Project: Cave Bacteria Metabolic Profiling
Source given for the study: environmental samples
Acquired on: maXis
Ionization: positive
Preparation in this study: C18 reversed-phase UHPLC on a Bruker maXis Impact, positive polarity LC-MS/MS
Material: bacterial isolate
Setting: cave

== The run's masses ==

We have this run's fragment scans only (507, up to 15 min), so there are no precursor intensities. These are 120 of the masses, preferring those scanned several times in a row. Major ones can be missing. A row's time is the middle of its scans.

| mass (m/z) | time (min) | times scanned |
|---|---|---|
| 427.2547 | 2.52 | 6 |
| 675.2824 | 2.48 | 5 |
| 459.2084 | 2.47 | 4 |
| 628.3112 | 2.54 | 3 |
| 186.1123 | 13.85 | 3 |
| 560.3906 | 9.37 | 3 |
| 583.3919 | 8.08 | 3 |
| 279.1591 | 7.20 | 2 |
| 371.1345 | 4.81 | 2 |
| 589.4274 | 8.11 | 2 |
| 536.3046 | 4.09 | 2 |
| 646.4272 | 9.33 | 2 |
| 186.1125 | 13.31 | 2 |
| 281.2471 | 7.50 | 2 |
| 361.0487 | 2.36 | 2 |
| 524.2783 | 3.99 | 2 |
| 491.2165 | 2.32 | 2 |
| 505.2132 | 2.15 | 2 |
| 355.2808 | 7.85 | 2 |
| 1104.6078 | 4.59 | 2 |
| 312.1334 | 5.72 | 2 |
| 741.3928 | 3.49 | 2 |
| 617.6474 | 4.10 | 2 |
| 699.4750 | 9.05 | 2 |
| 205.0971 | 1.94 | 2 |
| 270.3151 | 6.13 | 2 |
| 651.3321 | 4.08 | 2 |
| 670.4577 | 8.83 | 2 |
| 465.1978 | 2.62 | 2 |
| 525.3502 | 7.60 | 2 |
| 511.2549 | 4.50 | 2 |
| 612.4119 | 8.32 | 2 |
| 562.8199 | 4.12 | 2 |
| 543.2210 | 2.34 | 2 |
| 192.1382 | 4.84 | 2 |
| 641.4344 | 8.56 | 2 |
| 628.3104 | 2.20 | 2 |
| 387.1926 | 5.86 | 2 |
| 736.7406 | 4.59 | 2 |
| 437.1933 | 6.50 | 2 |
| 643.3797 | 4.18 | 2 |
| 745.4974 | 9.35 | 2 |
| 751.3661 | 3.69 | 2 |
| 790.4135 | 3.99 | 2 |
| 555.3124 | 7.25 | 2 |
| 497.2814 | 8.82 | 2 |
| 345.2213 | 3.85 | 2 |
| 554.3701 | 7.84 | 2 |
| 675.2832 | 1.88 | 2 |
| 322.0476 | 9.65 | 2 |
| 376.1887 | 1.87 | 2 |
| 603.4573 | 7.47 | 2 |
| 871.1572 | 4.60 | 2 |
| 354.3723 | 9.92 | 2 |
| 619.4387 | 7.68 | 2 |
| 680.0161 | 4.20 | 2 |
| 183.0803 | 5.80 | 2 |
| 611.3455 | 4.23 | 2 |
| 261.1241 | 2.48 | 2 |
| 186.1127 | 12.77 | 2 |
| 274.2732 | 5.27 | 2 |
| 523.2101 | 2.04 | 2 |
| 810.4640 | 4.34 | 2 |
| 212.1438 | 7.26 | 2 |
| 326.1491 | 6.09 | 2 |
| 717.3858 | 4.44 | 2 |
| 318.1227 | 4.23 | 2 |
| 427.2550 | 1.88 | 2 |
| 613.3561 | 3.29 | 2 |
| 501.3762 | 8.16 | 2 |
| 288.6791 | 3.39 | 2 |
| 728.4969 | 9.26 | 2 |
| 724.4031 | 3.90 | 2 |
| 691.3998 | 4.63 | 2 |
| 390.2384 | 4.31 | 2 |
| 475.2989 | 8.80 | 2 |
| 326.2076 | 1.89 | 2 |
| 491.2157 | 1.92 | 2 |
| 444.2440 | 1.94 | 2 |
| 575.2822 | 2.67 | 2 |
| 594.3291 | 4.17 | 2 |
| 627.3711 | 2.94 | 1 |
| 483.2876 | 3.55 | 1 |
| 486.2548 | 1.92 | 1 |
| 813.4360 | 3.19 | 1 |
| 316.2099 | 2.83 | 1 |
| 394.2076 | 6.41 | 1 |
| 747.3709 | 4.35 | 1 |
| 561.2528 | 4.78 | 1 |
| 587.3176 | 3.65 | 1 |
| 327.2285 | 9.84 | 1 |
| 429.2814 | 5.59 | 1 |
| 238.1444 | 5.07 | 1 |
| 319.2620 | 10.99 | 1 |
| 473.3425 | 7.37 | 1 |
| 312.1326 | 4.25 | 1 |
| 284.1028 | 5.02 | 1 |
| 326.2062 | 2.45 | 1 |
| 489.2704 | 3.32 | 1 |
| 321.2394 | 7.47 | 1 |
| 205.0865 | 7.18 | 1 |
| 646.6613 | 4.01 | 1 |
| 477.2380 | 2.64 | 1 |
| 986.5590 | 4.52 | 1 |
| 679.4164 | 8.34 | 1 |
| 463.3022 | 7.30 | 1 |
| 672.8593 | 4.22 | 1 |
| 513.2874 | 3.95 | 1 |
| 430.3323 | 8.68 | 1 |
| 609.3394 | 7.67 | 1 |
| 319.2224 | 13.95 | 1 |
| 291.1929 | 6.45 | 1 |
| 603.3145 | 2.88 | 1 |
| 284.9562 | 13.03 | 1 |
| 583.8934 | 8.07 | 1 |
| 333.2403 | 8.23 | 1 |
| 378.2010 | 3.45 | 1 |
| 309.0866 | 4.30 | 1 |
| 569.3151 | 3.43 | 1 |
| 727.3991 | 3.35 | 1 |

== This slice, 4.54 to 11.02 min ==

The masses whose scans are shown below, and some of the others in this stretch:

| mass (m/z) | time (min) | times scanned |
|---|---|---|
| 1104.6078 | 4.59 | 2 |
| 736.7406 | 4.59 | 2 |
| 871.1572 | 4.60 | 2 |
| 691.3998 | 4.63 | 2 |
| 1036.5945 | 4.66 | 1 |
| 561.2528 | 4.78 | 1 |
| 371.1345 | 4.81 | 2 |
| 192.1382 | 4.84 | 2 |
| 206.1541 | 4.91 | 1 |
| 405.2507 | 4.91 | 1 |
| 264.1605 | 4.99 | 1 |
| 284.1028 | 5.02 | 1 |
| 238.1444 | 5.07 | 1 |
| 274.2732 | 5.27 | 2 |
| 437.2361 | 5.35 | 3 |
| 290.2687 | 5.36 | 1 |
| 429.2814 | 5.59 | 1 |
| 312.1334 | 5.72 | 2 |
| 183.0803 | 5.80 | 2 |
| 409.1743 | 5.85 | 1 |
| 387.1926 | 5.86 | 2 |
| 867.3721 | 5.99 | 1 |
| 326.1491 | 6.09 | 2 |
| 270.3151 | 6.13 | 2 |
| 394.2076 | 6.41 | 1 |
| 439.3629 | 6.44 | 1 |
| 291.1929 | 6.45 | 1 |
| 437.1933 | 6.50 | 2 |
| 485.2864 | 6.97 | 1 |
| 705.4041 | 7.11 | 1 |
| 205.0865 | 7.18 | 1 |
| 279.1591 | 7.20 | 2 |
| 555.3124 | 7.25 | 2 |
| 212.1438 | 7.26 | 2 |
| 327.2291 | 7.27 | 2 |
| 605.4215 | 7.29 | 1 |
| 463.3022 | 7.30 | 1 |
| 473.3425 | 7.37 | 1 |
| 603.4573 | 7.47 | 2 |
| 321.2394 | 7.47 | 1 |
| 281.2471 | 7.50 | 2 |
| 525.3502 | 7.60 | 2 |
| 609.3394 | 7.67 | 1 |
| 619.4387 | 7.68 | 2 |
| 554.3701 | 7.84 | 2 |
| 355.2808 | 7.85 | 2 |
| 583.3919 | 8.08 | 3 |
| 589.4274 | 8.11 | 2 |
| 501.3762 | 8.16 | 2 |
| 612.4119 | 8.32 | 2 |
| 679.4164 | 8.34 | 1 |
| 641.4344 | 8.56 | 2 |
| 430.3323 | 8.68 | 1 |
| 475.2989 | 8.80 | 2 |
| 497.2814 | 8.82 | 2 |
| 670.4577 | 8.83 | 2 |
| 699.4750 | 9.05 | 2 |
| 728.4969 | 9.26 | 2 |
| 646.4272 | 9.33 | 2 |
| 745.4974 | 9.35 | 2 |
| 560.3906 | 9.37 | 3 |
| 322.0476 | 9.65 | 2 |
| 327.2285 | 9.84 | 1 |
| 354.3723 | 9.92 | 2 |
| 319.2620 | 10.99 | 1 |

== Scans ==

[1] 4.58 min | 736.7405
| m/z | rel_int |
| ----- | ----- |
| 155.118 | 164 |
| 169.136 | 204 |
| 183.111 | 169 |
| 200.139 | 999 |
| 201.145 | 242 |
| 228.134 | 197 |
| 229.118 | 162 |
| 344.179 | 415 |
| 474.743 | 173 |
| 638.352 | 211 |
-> By mass alone: 169.136 C9H17N2O+.

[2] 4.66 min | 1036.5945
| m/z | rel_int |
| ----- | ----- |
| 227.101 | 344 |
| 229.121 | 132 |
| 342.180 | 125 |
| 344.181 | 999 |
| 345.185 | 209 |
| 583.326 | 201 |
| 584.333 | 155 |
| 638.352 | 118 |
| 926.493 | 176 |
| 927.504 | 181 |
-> Unknown.

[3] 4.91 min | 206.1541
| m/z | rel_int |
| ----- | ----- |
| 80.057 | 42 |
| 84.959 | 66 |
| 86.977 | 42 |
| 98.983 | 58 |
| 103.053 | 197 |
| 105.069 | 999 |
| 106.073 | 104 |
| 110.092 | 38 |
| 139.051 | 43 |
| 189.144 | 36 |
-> Composition C13H20NO+; not identified further. This scan alone may not settle the call. Estimated probability 0.97.
Annotated peaks:
103.053: C8H7+
105.069: C8H9+

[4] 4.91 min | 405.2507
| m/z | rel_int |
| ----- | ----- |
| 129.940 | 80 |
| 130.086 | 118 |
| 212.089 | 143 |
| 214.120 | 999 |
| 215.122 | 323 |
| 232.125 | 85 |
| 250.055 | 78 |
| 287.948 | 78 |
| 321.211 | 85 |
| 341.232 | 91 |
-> [2M+Na]+ of C12H17NO, probably DEET, CCN(CC)C(=O)c1cccc(C)c1. Estimated probability 0.84. Class: Benzene and substituted derivatives. Another ion of the same compound would help confirm this.
Annotated peaks:
130.086: C6H12NO2+
214.120: C12H17NNaO+

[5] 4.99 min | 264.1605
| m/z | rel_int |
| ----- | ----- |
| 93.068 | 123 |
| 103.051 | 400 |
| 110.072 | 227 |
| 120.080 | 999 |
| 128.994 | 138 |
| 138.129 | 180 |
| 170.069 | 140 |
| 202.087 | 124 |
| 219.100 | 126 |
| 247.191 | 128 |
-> Ion C15H22NO3+, likely [M+H]+ of C15H21NO3; structure open. Some main peaks are unassigned, so the spectrum may be mixed.

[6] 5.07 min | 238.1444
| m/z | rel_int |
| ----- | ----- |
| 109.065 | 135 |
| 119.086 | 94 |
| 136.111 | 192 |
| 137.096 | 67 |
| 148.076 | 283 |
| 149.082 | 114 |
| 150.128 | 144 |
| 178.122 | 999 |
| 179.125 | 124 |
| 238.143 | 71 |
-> Ion C13H20NO3+, likely [M+H]+ of C13H19NO3; structure open. Estimated probability 0.80.
Annotated peaks:
109.065: C7H9O+
119.086: C9H11+
136.111: C9H14N+
137.096: C9H13O+
148.076: C9H10NO+
150.128: C10H16N+
178.122: C11H16NO+
238.143: C13H20NO3+ precursor

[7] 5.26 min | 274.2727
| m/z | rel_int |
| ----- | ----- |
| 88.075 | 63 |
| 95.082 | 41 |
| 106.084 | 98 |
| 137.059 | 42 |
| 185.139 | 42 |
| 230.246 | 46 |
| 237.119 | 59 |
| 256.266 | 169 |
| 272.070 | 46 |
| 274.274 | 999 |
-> Tentative composition C16H36NO2+.

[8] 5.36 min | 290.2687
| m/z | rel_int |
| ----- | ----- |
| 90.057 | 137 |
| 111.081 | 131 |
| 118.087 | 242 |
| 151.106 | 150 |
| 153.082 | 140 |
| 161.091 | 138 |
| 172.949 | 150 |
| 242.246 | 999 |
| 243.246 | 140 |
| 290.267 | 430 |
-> Tentative composition C16H36NO3+. Some main peaks are unassigned, so the spectrum may be mixed.

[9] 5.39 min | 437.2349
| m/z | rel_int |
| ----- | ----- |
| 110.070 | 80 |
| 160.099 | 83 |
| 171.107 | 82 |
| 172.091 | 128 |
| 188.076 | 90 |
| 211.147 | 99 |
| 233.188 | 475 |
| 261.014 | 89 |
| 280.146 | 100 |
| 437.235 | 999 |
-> No confident match or formula.

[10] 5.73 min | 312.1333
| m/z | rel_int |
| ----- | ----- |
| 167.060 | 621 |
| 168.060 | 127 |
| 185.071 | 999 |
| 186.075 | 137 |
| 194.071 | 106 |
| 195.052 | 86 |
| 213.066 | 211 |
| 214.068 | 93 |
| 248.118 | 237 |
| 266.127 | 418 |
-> [M+H]+ of C17H17N3O3; best candidate, uncertain: CC(C)C(NC(=O)c1cc2c(cn1)[nH]c1ccccc12)C(=O)O. Estimated probability 0.55.
Structure candidates for C17H17N3O3 [M+H]+, most likely first:
CC(C)C(NC(=O)c1cc2c(cn1)[nH]c1ccccc12)C(=O)O (0.55)
CC(C)C(NC(=O)c1nccc2c1[nH]c1ccccc12)C(=O)O (in silico) (0.05)
other (0.40)
Annotated peaks:
167.060: C11H7N2+
185.071: C11H9N2O+
194.071: C12H8N3+
213.066: C12H9N2O2+
248.118: C16H14N3+
266.127: C16H16N3O+

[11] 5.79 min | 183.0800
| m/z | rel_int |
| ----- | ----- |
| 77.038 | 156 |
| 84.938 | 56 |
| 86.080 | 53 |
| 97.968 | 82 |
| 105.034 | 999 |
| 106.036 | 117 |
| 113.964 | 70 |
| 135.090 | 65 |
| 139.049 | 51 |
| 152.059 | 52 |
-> [M+H]+ of C13H10O; best candidate, uncertain: Benzophenone, O=C(c1ccccc1)c1ccccc1. Estimated probability 0.57.
Structure candidates for C13H10O [M+H]+, most likely first:
Benzophenone, O=C(c1ccccc1)c1ccccc1 (0.57)
other (0.43)
Annotated peaks:
77.038: C6H5+
105.034: C7H5O+

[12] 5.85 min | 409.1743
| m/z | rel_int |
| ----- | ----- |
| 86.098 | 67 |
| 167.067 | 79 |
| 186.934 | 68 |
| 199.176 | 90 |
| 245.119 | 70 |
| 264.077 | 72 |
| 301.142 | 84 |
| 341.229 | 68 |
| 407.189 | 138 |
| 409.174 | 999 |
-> Tentative composition C21H26N2NaO5+. Another ion of the same compound would help confirm this. Estimated probability 0.74.
Annotated peaks:
86.098: C5H12N+
245.119: C15H17O3+
409.174: C21H26N2NaO5+ precursor

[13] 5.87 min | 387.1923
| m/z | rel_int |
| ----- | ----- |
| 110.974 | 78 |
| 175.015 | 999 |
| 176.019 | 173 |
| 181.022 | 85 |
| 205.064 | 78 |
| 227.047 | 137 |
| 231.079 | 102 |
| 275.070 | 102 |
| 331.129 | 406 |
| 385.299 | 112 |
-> Tentative composition C21H27N2O5+. Estimated probability 0.60.
Annotated peaks:
205.064: C15H9O+
227.047: C12H7N2O3+
331.129: C17H19N2O5+

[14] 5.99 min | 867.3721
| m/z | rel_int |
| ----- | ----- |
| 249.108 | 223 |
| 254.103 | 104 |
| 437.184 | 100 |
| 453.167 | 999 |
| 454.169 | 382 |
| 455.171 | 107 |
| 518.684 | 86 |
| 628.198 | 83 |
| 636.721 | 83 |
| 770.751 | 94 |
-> Tentative composition C46H52N8NaO8+. Another ion of the same compound would help confirm this. Estimated probability 0.50.

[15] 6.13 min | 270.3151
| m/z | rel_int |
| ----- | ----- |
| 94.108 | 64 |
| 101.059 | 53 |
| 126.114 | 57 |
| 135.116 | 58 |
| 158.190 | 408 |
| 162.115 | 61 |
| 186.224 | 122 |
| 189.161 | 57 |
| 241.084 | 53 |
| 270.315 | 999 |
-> Tentative composition C18H40N+.

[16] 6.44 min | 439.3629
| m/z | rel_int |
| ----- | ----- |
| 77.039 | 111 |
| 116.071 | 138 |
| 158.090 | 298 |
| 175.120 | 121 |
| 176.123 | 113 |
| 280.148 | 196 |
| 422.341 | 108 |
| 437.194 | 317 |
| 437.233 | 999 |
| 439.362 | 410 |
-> Composition C24H47N4O3+; not identified further. This scan alone may not settle the call. Some main peaks are unassigned, so the spectrum may be mixed.

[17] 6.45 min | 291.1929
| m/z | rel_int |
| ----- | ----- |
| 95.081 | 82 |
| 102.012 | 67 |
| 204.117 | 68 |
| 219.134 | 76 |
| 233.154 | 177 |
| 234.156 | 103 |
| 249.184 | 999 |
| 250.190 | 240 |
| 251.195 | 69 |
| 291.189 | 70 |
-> Composition C18H27O3+; not identified further. This scan alone may not settle the call. Estimated probability 0.95.
Annotated peaks:
233.154: C15H21O2+
249.184: C16H25O2+

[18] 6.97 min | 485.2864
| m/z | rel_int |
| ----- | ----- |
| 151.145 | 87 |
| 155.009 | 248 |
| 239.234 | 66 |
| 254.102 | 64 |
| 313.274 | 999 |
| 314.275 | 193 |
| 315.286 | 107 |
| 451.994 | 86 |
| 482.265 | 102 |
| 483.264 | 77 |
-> Probably LPG 16:0, C22H45O9P, as [M+H]+. Estimated probability 0.75.
Annotated peaks:
155.009: C3H8O5P+
313.274: C19H37O3+

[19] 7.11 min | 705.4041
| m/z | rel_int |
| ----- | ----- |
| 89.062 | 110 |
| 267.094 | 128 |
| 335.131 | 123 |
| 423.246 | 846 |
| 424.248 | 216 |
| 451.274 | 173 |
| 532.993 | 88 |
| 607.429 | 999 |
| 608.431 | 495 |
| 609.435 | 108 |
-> Precursor loses H3PO4 to 607.429. By mass alone: 89.062 C4H9O2+.

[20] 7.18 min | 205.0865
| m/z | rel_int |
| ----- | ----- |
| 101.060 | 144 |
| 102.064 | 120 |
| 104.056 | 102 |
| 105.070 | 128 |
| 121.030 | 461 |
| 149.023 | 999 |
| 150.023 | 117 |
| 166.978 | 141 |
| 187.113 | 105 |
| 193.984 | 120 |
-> Tentative composition C12H13O3+. Estimated probability 0.84.
Annotated peaks:
101.060: C5H9O2+
105.070: C8H9+
121.030: C7H5O2+
149.023: C8H5O3+

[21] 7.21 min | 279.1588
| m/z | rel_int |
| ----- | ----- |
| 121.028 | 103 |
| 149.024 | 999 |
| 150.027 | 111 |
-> Tentatively Dibutyl phthalate, CCCCOC(=O)c1ccccc1C(=O)OCCCC or a related isomer (C16H22O4, [M+H]+). Estimated probability 0.52.
Annotated peaks:
121.028: C7H5O2+
149.024: C8H5O3+

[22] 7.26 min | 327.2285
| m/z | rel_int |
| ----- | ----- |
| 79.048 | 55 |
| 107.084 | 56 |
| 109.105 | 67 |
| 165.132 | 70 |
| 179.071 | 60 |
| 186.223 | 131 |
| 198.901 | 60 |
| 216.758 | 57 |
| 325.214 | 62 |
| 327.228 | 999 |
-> Tentative composition C22H31O2+. This scan alone may not settle the call.

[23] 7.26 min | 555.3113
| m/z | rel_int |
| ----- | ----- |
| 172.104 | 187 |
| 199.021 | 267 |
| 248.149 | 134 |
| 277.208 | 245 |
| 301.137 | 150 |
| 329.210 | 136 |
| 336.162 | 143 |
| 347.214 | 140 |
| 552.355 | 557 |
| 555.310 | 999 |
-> Tentative composition C27H48NaO10+. Another ion of the same compound would help confirm this. Some main peaks are unassigned, so the spectrum may be mixed.

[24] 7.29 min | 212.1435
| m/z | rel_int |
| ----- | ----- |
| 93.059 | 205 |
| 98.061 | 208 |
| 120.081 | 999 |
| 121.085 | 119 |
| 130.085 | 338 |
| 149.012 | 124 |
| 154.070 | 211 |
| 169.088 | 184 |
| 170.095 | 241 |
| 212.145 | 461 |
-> Ion C15H18N+, likely [M+H]+ of C15H17N; structure open. Estimated probability 0.81.
Annotated peaks:
120.081: C8H10N+
170.095: C12H12N+
212.145: C15H18N+ precursor

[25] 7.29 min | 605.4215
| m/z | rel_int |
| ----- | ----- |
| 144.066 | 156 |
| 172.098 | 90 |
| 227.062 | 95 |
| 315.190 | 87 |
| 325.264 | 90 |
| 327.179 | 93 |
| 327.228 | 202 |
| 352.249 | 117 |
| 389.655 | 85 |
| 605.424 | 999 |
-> Tentative composition C30H62NaO10+. Another ion of the same compound would help confirm this.

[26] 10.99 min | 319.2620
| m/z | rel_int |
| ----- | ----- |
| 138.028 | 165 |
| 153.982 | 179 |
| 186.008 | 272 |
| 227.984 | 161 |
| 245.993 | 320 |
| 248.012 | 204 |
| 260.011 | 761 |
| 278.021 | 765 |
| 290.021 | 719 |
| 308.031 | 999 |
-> Not annotated.

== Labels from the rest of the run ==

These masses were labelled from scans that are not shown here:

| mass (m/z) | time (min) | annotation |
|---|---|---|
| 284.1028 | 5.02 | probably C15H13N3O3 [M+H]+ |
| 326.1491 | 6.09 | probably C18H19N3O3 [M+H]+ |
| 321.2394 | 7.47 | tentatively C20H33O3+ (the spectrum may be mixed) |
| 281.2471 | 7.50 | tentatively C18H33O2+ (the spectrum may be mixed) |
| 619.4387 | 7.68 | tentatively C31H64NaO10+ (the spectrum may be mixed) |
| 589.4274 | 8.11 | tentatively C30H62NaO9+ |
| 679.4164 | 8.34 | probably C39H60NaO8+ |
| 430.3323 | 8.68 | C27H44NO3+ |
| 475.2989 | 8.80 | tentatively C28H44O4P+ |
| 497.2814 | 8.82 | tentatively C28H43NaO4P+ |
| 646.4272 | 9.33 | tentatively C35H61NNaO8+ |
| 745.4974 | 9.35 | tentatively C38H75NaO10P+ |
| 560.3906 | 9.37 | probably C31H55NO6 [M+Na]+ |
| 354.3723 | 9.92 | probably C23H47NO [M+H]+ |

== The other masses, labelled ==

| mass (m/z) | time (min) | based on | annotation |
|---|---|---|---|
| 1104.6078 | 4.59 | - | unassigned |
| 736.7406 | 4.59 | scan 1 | unassigned |
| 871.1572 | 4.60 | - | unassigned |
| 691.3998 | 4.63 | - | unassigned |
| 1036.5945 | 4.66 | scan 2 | unassigned |
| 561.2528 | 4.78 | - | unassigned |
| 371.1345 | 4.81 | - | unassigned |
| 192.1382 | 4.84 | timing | probably [M+H]+ of the molecule that gives 405.2507 (likely DEET) |
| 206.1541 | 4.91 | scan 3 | probably C13H20NO+ |
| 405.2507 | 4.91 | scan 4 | likely DEET, C12H17NO [2M+Na]+ |
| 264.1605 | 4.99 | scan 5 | probably C15H21NO3 [M+H]+ (the spectrum may be mixed) |
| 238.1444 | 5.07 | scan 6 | probably C13H19NO3 [M+H]+ |
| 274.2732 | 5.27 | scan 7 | tentatively C16H36NO2+ |
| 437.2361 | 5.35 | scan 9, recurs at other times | unassigned (perhaps background, or a peak's tail) |
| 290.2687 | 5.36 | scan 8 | tentatively C16H36NO3+ (the spectrum may be mixed) |
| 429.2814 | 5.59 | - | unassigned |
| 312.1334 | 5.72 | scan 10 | tentatively CC(C)C(NC(=O)c1cc2c(cn1)[nH]c1ccccc12)C(=O)O, C17H17N3O3 [M+H]+ |
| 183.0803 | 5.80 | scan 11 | tentatively Benzophenone, C13H10O [M+H]+, usually a lab contaminant |
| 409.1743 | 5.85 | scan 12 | tentatively C21H26N2NaO5+ |
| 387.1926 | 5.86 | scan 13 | tentatively C21H27N2O5+ |
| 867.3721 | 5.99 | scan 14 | tentatively C46H52N8NaO8+ |
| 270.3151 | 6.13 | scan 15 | tentatively C18H40N+ |
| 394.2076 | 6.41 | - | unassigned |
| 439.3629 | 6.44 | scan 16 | probably C24H47N4O3+ (the spectrum may be mixed) |
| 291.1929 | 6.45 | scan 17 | probably C18H27O3+ |
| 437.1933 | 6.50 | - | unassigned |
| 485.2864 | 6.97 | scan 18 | likely LPG 16:0, C22H45O9P [M+H]+ |
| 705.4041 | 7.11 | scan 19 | unassigned |
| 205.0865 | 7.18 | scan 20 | tentatively C12H13O3+ |
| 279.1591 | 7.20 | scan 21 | tentatively Dibutyl phthalate or an isomer, C16H22O4 [M+H]+, usually a lab contaminant |
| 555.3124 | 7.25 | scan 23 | tentatively C27H48NaO10+ (the spectrum may be mixed) |
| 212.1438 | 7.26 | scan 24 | probably C15H17N [M+H]+ |
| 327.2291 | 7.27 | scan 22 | tentatively C22H31O2+ |
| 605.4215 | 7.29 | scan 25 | tentatively C30H62NaO10+ |
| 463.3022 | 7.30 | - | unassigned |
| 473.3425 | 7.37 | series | likely a PEG-type polymer or detergent, in a series with steps of C2H4O |
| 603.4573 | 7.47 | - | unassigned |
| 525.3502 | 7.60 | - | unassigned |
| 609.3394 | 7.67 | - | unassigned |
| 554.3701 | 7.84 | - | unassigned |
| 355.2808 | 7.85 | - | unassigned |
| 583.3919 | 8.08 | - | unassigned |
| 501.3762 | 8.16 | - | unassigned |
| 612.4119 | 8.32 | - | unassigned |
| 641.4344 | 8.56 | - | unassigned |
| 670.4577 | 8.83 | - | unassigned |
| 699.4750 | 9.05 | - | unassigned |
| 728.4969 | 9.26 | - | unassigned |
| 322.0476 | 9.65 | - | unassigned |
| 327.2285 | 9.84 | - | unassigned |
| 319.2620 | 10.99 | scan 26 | unassigned |

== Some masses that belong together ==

- At 4.91 min, 2 masses probably come from one molecule, likely DEET (C12H17NO): 405.2507 [2M+Na]+ and 192.1382 [M+H]+.